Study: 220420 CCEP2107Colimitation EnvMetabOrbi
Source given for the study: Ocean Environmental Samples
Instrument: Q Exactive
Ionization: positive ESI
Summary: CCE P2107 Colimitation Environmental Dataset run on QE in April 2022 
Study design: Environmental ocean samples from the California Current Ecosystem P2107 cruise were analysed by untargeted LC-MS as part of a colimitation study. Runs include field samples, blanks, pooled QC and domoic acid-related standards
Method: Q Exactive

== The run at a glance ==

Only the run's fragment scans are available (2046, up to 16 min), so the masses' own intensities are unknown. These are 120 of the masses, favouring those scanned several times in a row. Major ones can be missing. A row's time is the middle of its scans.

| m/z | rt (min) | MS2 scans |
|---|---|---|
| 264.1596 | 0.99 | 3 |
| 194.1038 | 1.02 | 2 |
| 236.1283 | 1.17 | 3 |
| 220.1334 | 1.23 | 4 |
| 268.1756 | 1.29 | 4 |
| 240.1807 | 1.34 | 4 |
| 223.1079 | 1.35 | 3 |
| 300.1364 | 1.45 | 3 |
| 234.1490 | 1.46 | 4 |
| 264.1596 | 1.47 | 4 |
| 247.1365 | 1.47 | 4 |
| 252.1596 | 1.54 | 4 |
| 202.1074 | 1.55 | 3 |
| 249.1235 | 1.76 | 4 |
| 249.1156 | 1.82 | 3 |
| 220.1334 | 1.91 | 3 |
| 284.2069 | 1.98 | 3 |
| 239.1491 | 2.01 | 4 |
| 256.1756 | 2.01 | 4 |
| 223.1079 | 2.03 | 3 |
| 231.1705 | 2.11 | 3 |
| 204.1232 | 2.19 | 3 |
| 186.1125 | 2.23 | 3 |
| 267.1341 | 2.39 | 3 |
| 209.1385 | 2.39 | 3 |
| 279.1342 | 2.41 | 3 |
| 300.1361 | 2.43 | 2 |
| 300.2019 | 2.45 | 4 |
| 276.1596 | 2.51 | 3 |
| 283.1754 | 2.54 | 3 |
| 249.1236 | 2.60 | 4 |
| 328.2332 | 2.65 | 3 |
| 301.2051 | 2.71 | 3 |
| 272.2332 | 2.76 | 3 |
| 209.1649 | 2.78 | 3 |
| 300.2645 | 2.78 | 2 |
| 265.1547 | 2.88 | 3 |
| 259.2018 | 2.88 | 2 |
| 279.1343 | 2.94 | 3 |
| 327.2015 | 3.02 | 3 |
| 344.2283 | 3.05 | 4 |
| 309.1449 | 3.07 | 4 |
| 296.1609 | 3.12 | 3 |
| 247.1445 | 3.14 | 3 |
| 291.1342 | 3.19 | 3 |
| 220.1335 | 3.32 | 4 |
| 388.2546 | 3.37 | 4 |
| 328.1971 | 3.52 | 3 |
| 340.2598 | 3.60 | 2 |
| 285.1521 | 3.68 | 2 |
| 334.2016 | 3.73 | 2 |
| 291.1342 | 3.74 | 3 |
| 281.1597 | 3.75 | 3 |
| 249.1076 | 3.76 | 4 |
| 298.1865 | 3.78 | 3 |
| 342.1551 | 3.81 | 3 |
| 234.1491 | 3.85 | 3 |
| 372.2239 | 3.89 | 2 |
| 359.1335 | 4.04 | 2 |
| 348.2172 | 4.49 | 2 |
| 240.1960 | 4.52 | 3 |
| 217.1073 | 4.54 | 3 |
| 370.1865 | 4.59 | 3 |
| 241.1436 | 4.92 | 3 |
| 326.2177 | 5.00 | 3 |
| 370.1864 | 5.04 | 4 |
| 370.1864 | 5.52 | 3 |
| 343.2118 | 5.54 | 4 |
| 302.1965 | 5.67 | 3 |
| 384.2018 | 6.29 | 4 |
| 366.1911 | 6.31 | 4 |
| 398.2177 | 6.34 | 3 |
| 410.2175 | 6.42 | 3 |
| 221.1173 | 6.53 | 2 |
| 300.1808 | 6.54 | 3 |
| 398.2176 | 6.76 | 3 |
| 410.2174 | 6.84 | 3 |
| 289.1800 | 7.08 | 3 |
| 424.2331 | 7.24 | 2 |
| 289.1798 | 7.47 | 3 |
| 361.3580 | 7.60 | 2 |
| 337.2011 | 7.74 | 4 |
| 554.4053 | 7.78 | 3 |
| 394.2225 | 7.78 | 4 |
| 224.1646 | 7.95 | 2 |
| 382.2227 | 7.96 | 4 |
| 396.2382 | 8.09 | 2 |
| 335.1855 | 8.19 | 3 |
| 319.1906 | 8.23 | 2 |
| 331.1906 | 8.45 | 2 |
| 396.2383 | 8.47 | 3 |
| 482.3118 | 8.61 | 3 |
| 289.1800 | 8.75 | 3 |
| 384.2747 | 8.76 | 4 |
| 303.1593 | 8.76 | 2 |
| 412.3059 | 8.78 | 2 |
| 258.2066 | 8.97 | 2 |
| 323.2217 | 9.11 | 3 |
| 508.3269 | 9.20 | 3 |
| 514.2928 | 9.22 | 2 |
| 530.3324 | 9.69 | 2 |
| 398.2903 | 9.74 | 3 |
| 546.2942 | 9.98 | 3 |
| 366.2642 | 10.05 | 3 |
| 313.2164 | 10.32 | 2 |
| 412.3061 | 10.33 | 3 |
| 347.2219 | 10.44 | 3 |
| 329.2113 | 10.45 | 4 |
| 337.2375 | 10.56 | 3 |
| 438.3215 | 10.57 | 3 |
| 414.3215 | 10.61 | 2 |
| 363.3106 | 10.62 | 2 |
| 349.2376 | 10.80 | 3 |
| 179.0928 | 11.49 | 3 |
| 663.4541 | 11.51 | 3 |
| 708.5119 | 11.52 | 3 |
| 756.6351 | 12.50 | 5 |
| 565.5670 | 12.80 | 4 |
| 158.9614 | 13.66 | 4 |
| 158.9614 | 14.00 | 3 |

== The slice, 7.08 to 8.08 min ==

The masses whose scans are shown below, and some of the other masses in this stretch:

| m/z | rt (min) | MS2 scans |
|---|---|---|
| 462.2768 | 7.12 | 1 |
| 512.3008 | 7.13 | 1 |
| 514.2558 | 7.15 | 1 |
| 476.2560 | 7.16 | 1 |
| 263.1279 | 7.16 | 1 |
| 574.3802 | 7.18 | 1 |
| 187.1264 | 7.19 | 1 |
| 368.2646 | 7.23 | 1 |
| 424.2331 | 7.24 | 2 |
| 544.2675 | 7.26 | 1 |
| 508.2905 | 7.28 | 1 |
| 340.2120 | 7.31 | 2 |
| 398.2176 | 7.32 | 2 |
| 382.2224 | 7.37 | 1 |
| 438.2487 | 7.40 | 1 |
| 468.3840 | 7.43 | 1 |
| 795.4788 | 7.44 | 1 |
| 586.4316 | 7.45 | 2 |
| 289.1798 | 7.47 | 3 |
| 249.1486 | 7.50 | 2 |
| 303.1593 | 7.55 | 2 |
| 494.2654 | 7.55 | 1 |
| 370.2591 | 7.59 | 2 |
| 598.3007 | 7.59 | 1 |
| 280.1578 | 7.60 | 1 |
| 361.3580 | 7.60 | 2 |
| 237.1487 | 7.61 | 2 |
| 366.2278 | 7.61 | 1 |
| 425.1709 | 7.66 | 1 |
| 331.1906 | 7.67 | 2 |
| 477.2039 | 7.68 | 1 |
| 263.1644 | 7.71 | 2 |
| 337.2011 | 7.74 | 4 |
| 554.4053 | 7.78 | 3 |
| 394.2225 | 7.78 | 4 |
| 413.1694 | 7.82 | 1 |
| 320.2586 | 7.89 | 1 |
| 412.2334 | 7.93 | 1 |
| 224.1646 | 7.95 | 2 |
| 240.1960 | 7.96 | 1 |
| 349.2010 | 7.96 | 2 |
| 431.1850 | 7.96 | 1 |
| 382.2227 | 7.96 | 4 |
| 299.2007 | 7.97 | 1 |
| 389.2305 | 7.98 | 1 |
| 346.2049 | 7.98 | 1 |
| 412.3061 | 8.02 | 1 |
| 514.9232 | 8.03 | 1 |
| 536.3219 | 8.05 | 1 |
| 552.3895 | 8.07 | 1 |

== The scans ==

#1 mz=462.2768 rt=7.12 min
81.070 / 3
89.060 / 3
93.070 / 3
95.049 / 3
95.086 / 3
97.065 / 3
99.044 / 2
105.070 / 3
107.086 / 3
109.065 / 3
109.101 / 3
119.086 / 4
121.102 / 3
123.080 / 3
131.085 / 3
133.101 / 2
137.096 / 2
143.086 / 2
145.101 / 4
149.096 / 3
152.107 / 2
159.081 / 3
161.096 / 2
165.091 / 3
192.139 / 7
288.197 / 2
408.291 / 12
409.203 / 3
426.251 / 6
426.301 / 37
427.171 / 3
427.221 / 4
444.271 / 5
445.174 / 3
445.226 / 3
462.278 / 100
Neutral losses: HCl to 426.301. By mass alone: 152.107 C9H14NO+, 149.096 C10H13O+, 143.086 C11H11+, 137.096 C9H13O+, 131.085 C10H11+, 123.080 C8H11O+, 119.086 C9H11+, 109.101 C8H13+, 109.065 C7H9O+, 107.086 C8H11+, 105.070 C8H9+, 99.044 C5H7O2+, 97.065 C6H9O+, 95.086 C7H11+, 95.049 C6H7O+, 93.070 C7H9+, 89.060 C4H9O2+, 81.070 C6H9+.

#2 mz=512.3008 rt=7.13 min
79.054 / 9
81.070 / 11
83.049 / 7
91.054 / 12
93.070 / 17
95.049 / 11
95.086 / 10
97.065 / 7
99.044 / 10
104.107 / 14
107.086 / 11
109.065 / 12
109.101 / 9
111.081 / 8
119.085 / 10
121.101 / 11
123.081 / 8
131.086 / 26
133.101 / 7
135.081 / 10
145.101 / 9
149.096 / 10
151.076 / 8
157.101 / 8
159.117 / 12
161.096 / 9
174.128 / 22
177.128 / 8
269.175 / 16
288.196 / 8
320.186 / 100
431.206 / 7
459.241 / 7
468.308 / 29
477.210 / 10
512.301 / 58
Tentative formulas, best first: C30H42NO6+ 0.74. If C30H42NO6+: assigned product ions: 320.186 C18H26NO4+, 288.196 C18H26NO2+, 269.175 C15H25O4+, 177.128 C12H17O+, 174.128 C12H16N+, 161.096 C11H13O+, 159.117 C12H15+, 157.101 C12H13+, 151.076 C9H11O2+, 149.096 C10H13O+, 135.081 C9H11O+, 131.086 C10H11+, 123.081 C8H11O+, 119.085 C9H11+, 111.081 C7H11O+, 109.101 C8H13+, 109.065 C7H9O+, 107.086 C8H11+, 104.107 C5H14NO+, 99.044 C5H7O2+, 97.065 C6H9O+, 95.086 C7H11+, 95.049 C6H7O+, 93.070 C7H9+, 91.054 C7H7+, 83.049 C5H7O+, 81.070 C6H9+, 79.054 C6H7+.

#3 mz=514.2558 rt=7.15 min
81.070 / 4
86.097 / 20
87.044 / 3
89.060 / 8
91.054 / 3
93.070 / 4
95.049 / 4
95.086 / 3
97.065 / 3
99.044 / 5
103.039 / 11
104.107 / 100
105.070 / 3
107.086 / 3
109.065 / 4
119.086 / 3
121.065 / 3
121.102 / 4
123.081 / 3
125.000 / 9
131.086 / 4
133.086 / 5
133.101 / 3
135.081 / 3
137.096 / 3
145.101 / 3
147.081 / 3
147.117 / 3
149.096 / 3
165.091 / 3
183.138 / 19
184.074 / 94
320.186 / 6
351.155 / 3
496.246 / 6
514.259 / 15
Tentative formulas, best first: C25H41NO8P+ 0.74; C27H36N3O7+ 0.10. The first would be C25H40NO8P as [M+H]+. If C25H41NO8P+: assigned ions: 496.246 C25H39NO7P+, 320.186 C18H26NO4+, 184.074 C5H15NO4P+, 183.138 C11H19O2+, 125.000 C2H6O4P+, 104.107 C5H14NO+, 103.039 C4H7O3+, 99.044 C5H7O2+, 95.049 C6H7O+, 89.060 C4H9O2+, 86.097 C5H12N+.

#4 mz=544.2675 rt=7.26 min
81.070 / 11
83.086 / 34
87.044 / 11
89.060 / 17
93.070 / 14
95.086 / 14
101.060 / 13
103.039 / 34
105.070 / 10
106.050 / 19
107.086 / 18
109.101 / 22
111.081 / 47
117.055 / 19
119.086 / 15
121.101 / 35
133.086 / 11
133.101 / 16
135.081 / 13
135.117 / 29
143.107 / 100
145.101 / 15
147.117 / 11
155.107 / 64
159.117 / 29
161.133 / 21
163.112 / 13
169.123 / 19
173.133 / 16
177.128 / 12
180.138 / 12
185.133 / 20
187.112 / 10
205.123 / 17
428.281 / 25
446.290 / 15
Tentative formulas, best first: C26H43NO9P+ 0.54. The first would be C26H42NO9P as [M+H]+. If C26H43NO9P+: fragments: 446.290 C26H40NO5+, 205.123 C13H17O2+, 187.112 C13H15O+, 185.133 C14H17+, 180.138 C11H18NO+, 177.128 C12H17O+, 173.133 C13H17+, 169.123 C10H17O2+, 163.112 C11H15O+, 161.133 C12H17+, 159.117 C12H15+, 155.107 C9H15O2+, 147.117 C11H15+, 143.107 C8H15O2+, 135.117 C10H15+, 135.081 C9H11O+, 119.086 C9H11+, 117.055 C5H9O3+, 111.081 C7H11O+, 109.101 C8H13+, 107.086 C8H11+, 106.050 C3H8NO3+, 105.070 C8H9+, 103.039 C4H7O3+, 101.060 C5H9O2+, 95.086 C7H11+, 93.070 C7H9+, 89.060 C4H9O2+, 87.044 C4H7O2+, 83.086 C6H11+, 81.070 C6H9+. Neutral losses: H3PO4 to 446.290.

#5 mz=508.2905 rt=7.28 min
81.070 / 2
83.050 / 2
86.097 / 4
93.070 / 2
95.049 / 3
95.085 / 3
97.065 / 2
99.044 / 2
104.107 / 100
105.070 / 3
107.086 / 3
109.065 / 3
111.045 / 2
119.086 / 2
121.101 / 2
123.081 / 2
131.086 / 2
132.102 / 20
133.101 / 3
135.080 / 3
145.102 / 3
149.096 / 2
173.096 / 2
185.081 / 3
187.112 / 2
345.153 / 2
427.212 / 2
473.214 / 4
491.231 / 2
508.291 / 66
Tentative formulas, best first: C27H42NO8+ 0.81. By mass alone: 132.102 C6H14NO2+, 104.107 C5H14NO+.

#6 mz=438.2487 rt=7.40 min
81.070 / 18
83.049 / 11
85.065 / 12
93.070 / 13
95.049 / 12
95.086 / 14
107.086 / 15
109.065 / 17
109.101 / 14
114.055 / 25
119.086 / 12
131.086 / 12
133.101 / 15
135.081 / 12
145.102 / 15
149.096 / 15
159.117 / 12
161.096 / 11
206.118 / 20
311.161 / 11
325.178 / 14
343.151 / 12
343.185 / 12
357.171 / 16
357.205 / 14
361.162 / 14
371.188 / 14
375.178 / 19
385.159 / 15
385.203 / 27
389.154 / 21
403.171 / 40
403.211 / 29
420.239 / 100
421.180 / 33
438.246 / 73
Neutral losses: H2O to 420.239, H2O + NH3 to 403.211. By mass alone: 161.096 C11H13O+, 159.117 C12H15+, 149.096 C10H13O+, 135.081 C9H11O+, 131.086 C10H11+, 119.086 C9H11+, 114.055 C5H8NO2+, 109.101 C8H13+, 109.065 C7H9O+, 107.086 C8H11+, 95.086 C7H11+, 95.049 C6H7O+, 93.070 C7H9+, 85.065 C5H9O+, 83.049 C5H7O+, 81.070 C6H9+.

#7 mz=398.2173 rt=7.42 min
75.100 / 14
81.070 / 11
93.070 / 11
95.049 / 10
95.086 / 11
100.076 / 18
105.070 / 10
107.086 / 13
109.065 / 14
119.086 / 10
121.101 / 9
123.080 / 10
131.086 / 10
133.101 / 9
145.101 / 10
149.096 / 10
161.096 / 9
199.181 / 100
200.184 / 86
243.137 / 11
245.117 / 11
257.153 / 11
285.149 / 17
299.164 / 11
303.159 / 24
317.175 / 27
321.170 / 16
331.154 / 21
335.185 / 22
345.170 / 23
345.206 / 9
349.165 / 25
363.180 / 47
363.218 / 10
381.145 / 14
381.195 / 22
C20H32NO7+; most likely C20H28O7 as [M+NH4]+. No structure assigned.
Peaks: 81.070: C6H9+; 93.070: C7H9+; 95.049: C6H7O+; 95.086: C7H11+; 105.070: C8H9+; 107.086: C8H11+; 109.065: C7H9O+; 119.086: C9H11+; 123.080: C8H11O+; 131.086: C10H11+; 149.096: C10H13O+; 161.096: C11H13O+; 257.153: C17H21O2+; 285.149: C18H21O3+; 299.164: C19H23O3+; 303.159: C18H23O4+; 317.175: C19H25O4+; 321.170: C18H25O5+ (C2H7NO2 lost); 331.154: C19H23O5+; 335.185: C19H27O5+ (CH5NO2 lost); 345.170: C20H25O5+ (2 H2O + NH3 lost); 349.165: C19H25O6+; 363.180: C20H27O6+ (H2O + NH3 lost)

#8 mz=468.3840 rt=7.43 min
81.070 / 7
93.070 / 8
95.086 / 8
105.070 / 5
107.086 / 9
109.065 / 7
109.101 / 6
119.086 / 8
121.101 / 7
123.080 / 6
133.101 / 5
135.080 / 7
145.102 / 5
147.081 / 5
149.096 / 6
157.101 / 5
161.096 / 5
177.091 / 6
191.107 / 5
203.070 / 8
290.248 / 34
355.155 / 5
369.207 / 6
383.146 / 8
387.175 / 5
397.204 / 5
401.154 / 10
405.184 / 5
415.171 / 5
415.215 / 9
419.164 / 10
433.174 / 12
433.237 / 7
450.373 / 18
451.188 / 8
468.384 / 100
Best ion formula, uncertain: C31H50NO2+.
Peaks: 81.070: C6H9+; 93.070: C7H9+; 95.086: C7H11+; 105.070: C8H9+; 107.086: C8H11+; 109.065: C7H9O+; 109.101: C8H13+; 119.086: C9H11+; 123.080: C8H11O+; 135.080: C9H11O+; 147.081: C10H11O+; 149.096: C10H13O+; 157.101: C12H13+; 161.096: C11H13O+; 177.091: C11H13O2+; 191.107: C12H15O2+; 290.248: C19H32NO+; 450.373: C31H48NO+ (H2O lost); 468.384: precursor

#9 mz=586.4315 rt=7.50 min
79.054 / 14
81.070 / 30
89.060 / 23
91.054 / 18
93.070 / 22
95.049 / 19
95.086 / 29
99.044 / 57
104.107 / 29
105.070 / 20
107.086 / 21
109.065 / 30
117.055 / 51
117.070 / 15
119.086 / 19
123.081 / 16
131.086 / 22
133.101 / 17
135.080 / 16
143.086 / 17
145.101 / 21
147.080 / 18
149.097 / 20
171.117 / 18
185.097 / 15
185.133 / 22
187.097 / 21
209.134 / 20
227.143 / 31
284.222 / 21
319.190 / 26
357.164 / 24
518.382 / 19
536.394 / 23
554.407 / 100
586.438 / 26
Best ion formula, uncertain: C32H60NO8+.
Peaks: 79.054: C6H7+; 81.070: C6H9+; 91.054: C7H7+; 93.070: C7H9+; 95.049: C6H7O+; 95.086: C7H11+; 99.044: C5H7O2+; 104.107: C5H14NO+; 105.070: C8H9+; 107.086: C8H11+; 109.065: C7H9O+; 117.055: C5H9O3+; 117.070: C9H9+; 119.086: C9H11+; 123.081: C8H11O+; 131.086: C10H11+; 135.080: C9H11O+; 143.086: C11H11+; 147.080: C10H11O+; 149.097: C10H13O+; 171.117: C13H15+; 185.097: C13H13O+; 185.133: C14H17+; 187.097: C9H15O4+; 227.143: C16H19O+; 284.222: C16H30NO3+; 319.190: C19H27O4+; 536.394: C31H54NO6+; 554.407: C31H56NO7+ (CH4O lost); 586.438: precursor

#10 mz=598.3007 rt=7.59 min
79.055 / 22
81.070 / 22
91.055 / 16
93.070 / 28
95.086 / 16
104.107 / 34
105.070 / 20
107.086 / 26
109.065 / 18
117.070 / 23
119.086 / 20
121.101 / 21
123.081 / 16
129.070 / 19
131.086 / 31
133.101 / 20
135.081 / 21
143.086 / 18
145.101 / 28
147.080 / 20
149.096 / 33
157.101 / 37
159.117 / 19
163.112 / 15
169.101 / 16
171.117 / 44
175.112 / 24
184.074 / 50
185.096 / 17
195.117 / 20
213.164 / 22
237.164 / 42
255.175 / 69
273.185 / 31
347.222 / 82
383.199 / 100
By mass alone: 171.117 C13H15+, 169.101 C13H13+, 163.112 C11H15O+, 159.117 C12H15+, 157.101 C12H13+, 149.096 C10H13O+, 147.080 C10H11O+, 143.086 C11H11+, 135.081 C9H11O+, 131.086 C10H11+, 129.070 C10H9+, 123.081 C8H11O+, 119.086 C9H11+, 117.070 C9H9+, 109.065 C7H9O+, 107.086 C8H11+, 105.070 C8H9+, 104.107 C5H14NO+, 95.086 C7H11+, 93.070 C7H9+, 91.055 C7H7+, 81.070 C6H9+, 79.055 C6H7+.

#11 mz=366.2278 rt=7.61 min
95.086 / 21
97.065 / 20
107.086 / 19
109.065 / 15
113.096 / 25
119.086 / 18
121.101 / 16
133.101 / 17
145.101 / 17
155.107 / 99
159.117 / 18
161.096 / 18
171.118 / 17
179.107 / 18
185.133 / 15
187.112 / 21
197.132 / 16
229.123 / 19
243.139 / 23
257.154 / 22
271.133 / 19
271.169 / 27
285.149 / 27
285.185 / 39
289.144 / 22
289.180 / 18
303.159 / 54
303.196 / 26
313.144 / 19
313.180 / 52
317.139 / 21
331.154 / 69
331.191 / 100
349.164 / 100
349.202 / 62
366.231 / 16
C20H32NO5+; most likely C20H28O5 as [M+NH4]+. No structure assigned.
Peaks: 95.086: C7H11+; 97.065: C6H9O+; 107.086: C8H11+; 109.065: C7H9O+; 113.096: C7H13O+; 119.086: C9H11+; 155.107: C9H15O2+; 159.117: C12H15+; 161.096: C11H13O+; 171.118: C13H15+; 179.107: C11H15O2+; 185.133: C14H17+; 187.112: C13H15O+; 197.132: C15H17+; 257.154: C17H21O2+; 271.133: C17H19O3+; 271.169: C18H23O2+; 285.149: C18H21O3+; 285.185: C19H25O2+; 289.144: C17H21O4+; 289.180: C18H25O3+ (C2H7NO2 lost); 303.159: C18H23O4+; 303.196: C19H27O3+ (CH5NO2 lost); 313.180: C20H25O3+ (2 H2O + NH3 lost); 331.191: C20H27O4+ (H2O + NH3 lost); 349.202: C20H29O5+ (NH3 lost); 366.231: precursor

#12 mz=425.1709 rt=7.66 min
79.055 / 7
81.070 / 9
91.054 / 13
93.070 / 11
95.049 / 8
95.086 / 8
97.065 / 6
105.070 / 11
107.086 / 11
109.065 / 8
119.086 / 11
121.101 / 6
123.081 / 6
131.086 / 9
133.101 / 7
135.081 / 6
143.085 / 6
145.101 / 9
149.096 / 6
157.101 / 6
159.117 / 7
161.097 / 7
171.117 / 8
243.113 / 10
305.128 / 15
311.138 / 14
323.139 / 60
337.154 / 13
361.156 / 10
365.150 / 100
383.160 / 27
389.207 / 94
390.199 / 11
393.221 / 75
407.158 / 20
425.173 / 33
C23H25N2O6+; most likely C23H24N2O6 as [M+H]+. No structure assigned. A better scan would help confirm this.
Peaks: 79.055: C6H7+; 81.070: C6H9+; 91.054: C7H7+; 93.070: C7H9+; 95.049: C6H7O+; 95.086: C7H11+; 97.065: C6H9O+; 105.070: C8H9+; 107.086: C8H11+; 109.065: C7H9O+; 119.086: C9H11+; 123.081: C8H11O+; 131.086: C10H11+; 135.081: C9H11O+; 143.085: C11H11+; 149.096: C10H13O+; 157.101: C12H13+; 159.117: C12H15+; 161.097: C11H13O+; 171.117: C13H15+; 243.113: C14H15N2O2+; 305.128: C19H17N2O2+; 323.139: C19H19N2O3+; 337.154: C20H21N2O3+ (C3H4O3 lost); 365.150: C21H21N2O4+ (C2H4O2 lost); 383.160: C21H23N2O5+ (C2H2O lost); 425.173: precursor

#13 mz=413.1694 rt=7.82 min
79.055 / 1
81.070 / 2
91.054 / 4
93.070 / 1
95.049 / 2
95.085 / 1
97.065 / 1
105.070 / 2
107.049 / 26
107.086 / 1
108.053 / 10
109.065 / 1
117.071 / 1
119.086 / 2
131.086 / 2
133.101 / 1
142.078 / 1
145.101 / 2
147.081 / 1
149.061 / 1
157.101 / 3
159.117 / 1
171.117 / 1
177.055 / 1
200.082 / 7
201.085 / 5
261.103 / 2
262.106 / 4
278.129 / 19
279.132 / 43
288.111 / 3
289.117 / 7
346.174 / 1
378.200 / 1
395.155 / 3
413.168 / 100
By mass alone: 157.101 C12H13+, 119.086 C9H11+, 107.049 C7H7O+, 105.070 C8H9+, 91.054 C7H7+.

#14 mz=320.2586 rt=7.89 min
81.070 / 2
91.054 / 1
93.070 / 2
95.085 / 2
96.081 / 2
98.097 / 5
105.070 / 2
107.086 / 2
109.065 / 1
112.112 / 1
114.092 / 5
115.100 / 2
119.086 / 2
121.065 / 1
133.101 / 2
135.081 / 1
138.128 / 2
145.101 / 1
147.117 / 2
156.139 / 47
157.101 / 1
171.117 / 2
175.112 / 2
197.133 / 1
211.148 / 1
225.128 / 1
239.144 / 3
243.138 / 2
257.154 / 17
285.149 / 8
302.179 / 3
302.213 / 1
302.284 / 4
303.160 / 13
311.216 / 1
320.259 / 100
C20H34NO2+; most likely C20H33NO2 as [M+H]+. No structure assigned.
Peaks: 81.070: C6H9+; 95.085: C7H11+; 98.097: C6H12N+; 107.086: C8H11+; 114.092: C6H12NO+; 119.086: C9H11+; 138.128: C9H16N+; 156.139: C9H18NO+; 175.112: C12H15O+; 320.259: precursor

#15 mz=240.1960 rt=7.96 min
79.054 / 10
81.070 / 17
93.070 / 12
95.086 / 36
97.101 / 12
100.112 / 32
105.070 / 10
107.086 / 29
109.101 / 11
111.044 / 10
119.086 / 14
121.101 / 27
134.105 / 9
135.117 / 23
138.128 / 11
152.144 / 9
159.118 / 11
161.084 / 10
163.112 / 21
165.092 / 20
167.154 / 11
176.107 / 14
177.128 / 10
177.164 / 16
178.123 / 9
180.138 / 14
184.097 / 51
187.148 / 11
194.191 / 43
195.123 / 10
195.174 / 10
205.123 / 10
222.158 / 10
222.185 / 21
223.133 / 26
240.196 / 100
Composition C14H26NO2+; not identified further.
Peaks: 79.054: C6H7+; 81.070: C6H9+; 93.070: C7H9+; 95.086: C7H11+; 97.101: C7H13+; 100.112: C6H14N+; 105.070: C8H9+; 107.086: C8H11+; 109.101: C8H13+; 111.044: C6H7O2+; 119.086: C9H11+; 135.117: C10H15+; 138.128: C9H16N+; 152.144: C10H18N+ (C4H8O2 lost); 159.118: C12H15+; 163.112: C11H15O+; 177.128: C12H17O+; 177.164: C13H21+ (CH5NO2 lost); 178.123: C11H16NO+; 180.138: C11H18NO+ (C3H8O lost); 187.148: C14H19+ (2 H2O + NH3 lost); 194.191: C13H24N+ (CH2O2 lost); 195.174: C13H23O+ (CH3NO lost); 222.185: C14H24NO+ (H2O lost); 240.196: precursor

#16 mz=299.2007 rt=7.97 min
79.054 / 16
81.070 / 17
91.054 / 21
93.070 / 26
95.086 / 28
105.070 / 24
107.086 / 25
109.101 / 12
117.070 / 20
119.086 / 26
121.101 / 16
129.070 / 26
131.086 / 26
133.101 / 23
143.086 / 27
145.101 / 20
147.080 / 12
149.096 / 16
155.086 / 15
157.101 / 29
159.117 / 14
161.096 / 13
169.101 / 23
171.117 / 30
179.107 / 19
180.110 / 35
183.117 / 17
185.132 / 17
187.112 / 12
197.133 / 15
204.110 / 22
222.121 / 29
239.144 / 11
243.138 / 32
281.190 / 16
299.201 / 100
Composition C20H27O2+; not identified further.
Peaks: 79.054: C6H7+; 81.070: C6H9+; 91.054: C7H7+; 93.070: C7H9+; 95.086: C7H11+; 105.070: C8H9+; 107.086: C8H11+; 109.101: C8H13+; 117.070: C9H9+; 119.086: C9H11+; 129.070: C10H9+; 131.086: C10H11+; 143.086: C11H11+; 147.080: C10H11O+; 149.096: C10H13O+; 155.086: C12H11+; 157.101: C12H13+; 159.117: C12H15+; 161.096: C11H13O+; 169.101: C13H13+; 171.117: C13H15+; 179.107: C11H15O2+; 183.117: C14H15+; 185.132: C14H17+; 187.112: C13H15O+; 197.133: C15H17+; 239.144: C17H19O+ (C3H8O lost); 243.138: C16H19O2+ (C4H8 lost); 281.190: C20H25O+ (H2O lost); 299.201: precursor

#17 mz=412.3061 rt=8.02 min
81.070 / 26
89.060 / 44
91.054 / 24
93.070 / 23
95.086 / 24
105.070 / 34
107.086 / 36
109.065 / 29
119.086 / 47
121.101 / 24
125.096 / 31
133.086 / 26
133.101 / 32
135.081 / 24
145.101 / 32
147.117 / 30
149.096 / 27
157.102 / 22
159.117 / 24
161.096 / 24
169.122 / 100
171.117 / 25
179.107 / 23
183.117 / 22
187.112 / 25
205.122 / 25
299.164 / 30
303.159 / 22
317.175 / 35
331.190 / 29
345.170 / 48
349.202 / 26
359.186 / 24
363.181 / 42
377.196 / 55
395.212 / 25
C23H42NO5+; most likely C23H38O5 as [M+NH4]+. No structure assigned.
Peaks: 81.070: C6H9+; 91.054: C7H7+; 93.070: C7H9+; 95.086: C7H11+; 105.070: C8H9+; 107.086: C8H11+; 109.065: C7H9O+; 119.086: C9H11+; 125.096: C8H13O+; 135.081: C9H11O+; 147.117: C11H15+; 149.096: C10H13O+; 157.102: C12H13+; 159.117: C12H15+; 161.096: C11H13O+; 169.122: C10H17O2+; 171.117: C13H15+; 179.107: C11H15O2+; 183.117: C14H15+; 187.112: C13H15O+; 205.122: C13H17O2+

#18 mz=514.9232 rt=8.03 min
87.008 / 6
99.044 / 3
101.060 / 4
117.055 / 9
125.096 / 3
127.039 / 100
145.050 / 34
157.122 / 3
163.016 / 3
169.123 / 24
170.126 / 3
By mass alone: 169.123 C10H17O2+, 145.050 C6H9O4+, 127.039 C6H7O3+, 117.055 C5H9O3+, 87.008 C3H3O3+.

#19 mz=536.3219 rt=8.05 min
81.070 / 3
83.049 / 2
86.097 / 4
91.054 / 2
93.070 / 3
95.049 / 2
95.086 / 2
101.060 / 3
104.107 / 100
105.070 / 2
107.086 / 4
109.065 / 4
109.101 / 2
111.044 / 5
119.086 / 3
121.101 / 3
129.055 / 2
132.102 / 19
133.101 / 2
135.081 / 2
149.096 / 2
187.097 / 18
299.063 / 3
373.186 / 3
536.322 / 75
Tentative formulas, best first: C29H46NO8+ 0.85. If C29H46NO8+: fragment formulas: 187.097 C9H15O4+, 111.044 C6H7O2+.

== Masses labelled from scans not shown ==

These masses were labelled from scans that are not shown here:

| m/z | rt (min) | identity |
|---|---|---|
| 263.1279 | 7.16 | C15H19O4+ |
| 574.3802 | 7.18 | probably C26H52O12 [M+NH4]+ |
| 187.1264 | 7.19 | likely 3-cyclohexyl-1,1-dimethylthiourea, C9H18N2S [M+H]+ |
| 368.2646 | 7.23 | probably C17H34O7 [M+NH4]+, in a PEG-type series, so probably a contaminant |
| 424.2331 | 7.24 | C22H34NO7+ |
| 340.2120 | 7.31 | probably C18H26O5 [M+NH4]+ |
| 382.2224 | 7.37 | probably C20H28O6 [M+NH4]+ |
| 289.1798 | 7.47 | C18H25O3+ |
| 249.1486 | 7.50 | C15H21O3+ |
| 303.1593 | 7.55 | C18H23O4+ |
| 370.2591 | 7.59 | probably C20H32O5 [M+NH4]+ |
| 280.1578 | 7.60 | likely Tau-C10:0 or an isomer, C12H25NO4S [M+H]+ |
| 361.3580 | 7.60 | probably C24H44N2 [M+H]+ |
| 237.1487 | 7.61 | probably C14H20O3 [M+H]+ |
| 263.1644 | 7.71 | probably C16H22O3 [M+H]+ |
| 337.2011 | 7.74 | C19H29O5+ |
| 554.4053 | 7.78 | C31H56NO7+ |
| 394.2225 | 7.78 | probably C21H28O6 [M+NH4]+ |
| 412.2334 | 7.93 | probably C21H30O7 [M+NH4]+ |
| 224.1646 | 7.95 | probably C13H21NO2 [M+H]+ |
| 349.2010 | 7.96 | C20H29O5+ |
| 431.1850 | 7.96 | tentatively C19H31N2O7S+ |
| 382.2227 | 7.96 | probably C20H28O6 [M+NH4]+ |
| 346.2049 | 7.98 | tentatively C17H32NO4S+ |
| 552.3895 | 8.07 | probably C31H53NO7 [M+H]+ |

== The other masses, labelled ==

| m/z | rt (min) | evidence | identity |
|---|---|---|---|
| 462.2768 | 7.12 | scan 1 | unlabelled |
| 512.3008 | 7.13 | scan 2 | unlabelled |
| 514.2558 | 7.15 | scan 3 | unlabelled |
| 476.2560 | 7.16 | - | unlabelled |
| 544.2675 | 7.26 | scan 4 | unlabelled |
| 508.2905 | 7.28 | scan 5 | unlabelled |
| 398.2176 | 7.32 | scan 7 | probably C20H28O7 [M+NH4]+ |
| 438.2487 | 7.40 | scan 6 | unlabelled |
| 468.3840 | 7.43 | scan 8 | tentatively C31H50NO2+ |
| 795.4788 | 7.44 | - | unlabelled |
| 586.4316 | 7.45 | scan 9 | tentatively C32H60NO8+ |
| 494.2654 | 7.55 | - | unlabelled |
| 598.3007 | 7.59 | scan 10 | unlabelled |
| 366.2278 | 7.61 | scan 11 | probably C20H28O5 [M+NH4]+ |
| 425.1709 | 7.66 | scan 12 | probably C23H24N2O6 [M+H]+ |
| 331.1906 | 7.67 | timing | probably [M+H-H2O]+ of the molecule that gives 366.2278 (C20H28O5) |
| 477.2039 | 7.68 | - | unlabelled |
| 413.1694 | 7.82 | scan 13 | unlabelled |
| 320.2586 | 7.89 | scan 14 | probably C20H33NO2 [M+H]+ |
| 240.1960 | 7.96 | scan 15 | C14H26NO2+ |
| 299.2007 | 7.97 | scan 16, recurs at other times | C20H27O2+ (perhaps background, or a peak's tail) |
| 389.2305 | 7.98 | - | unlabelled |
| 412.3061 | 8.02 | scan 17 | probably C23H38O5 [M+NH4]+ |
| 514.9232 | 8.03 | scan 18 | unlabelled |
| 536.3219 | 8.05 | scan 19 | unlabelled |

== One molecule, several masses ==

- At 7.61 min, 2 masses probably come from one molecule, C20H28O5: 366.2278 [M+NH4]+ and 331.1906 [M+H-H2O]+.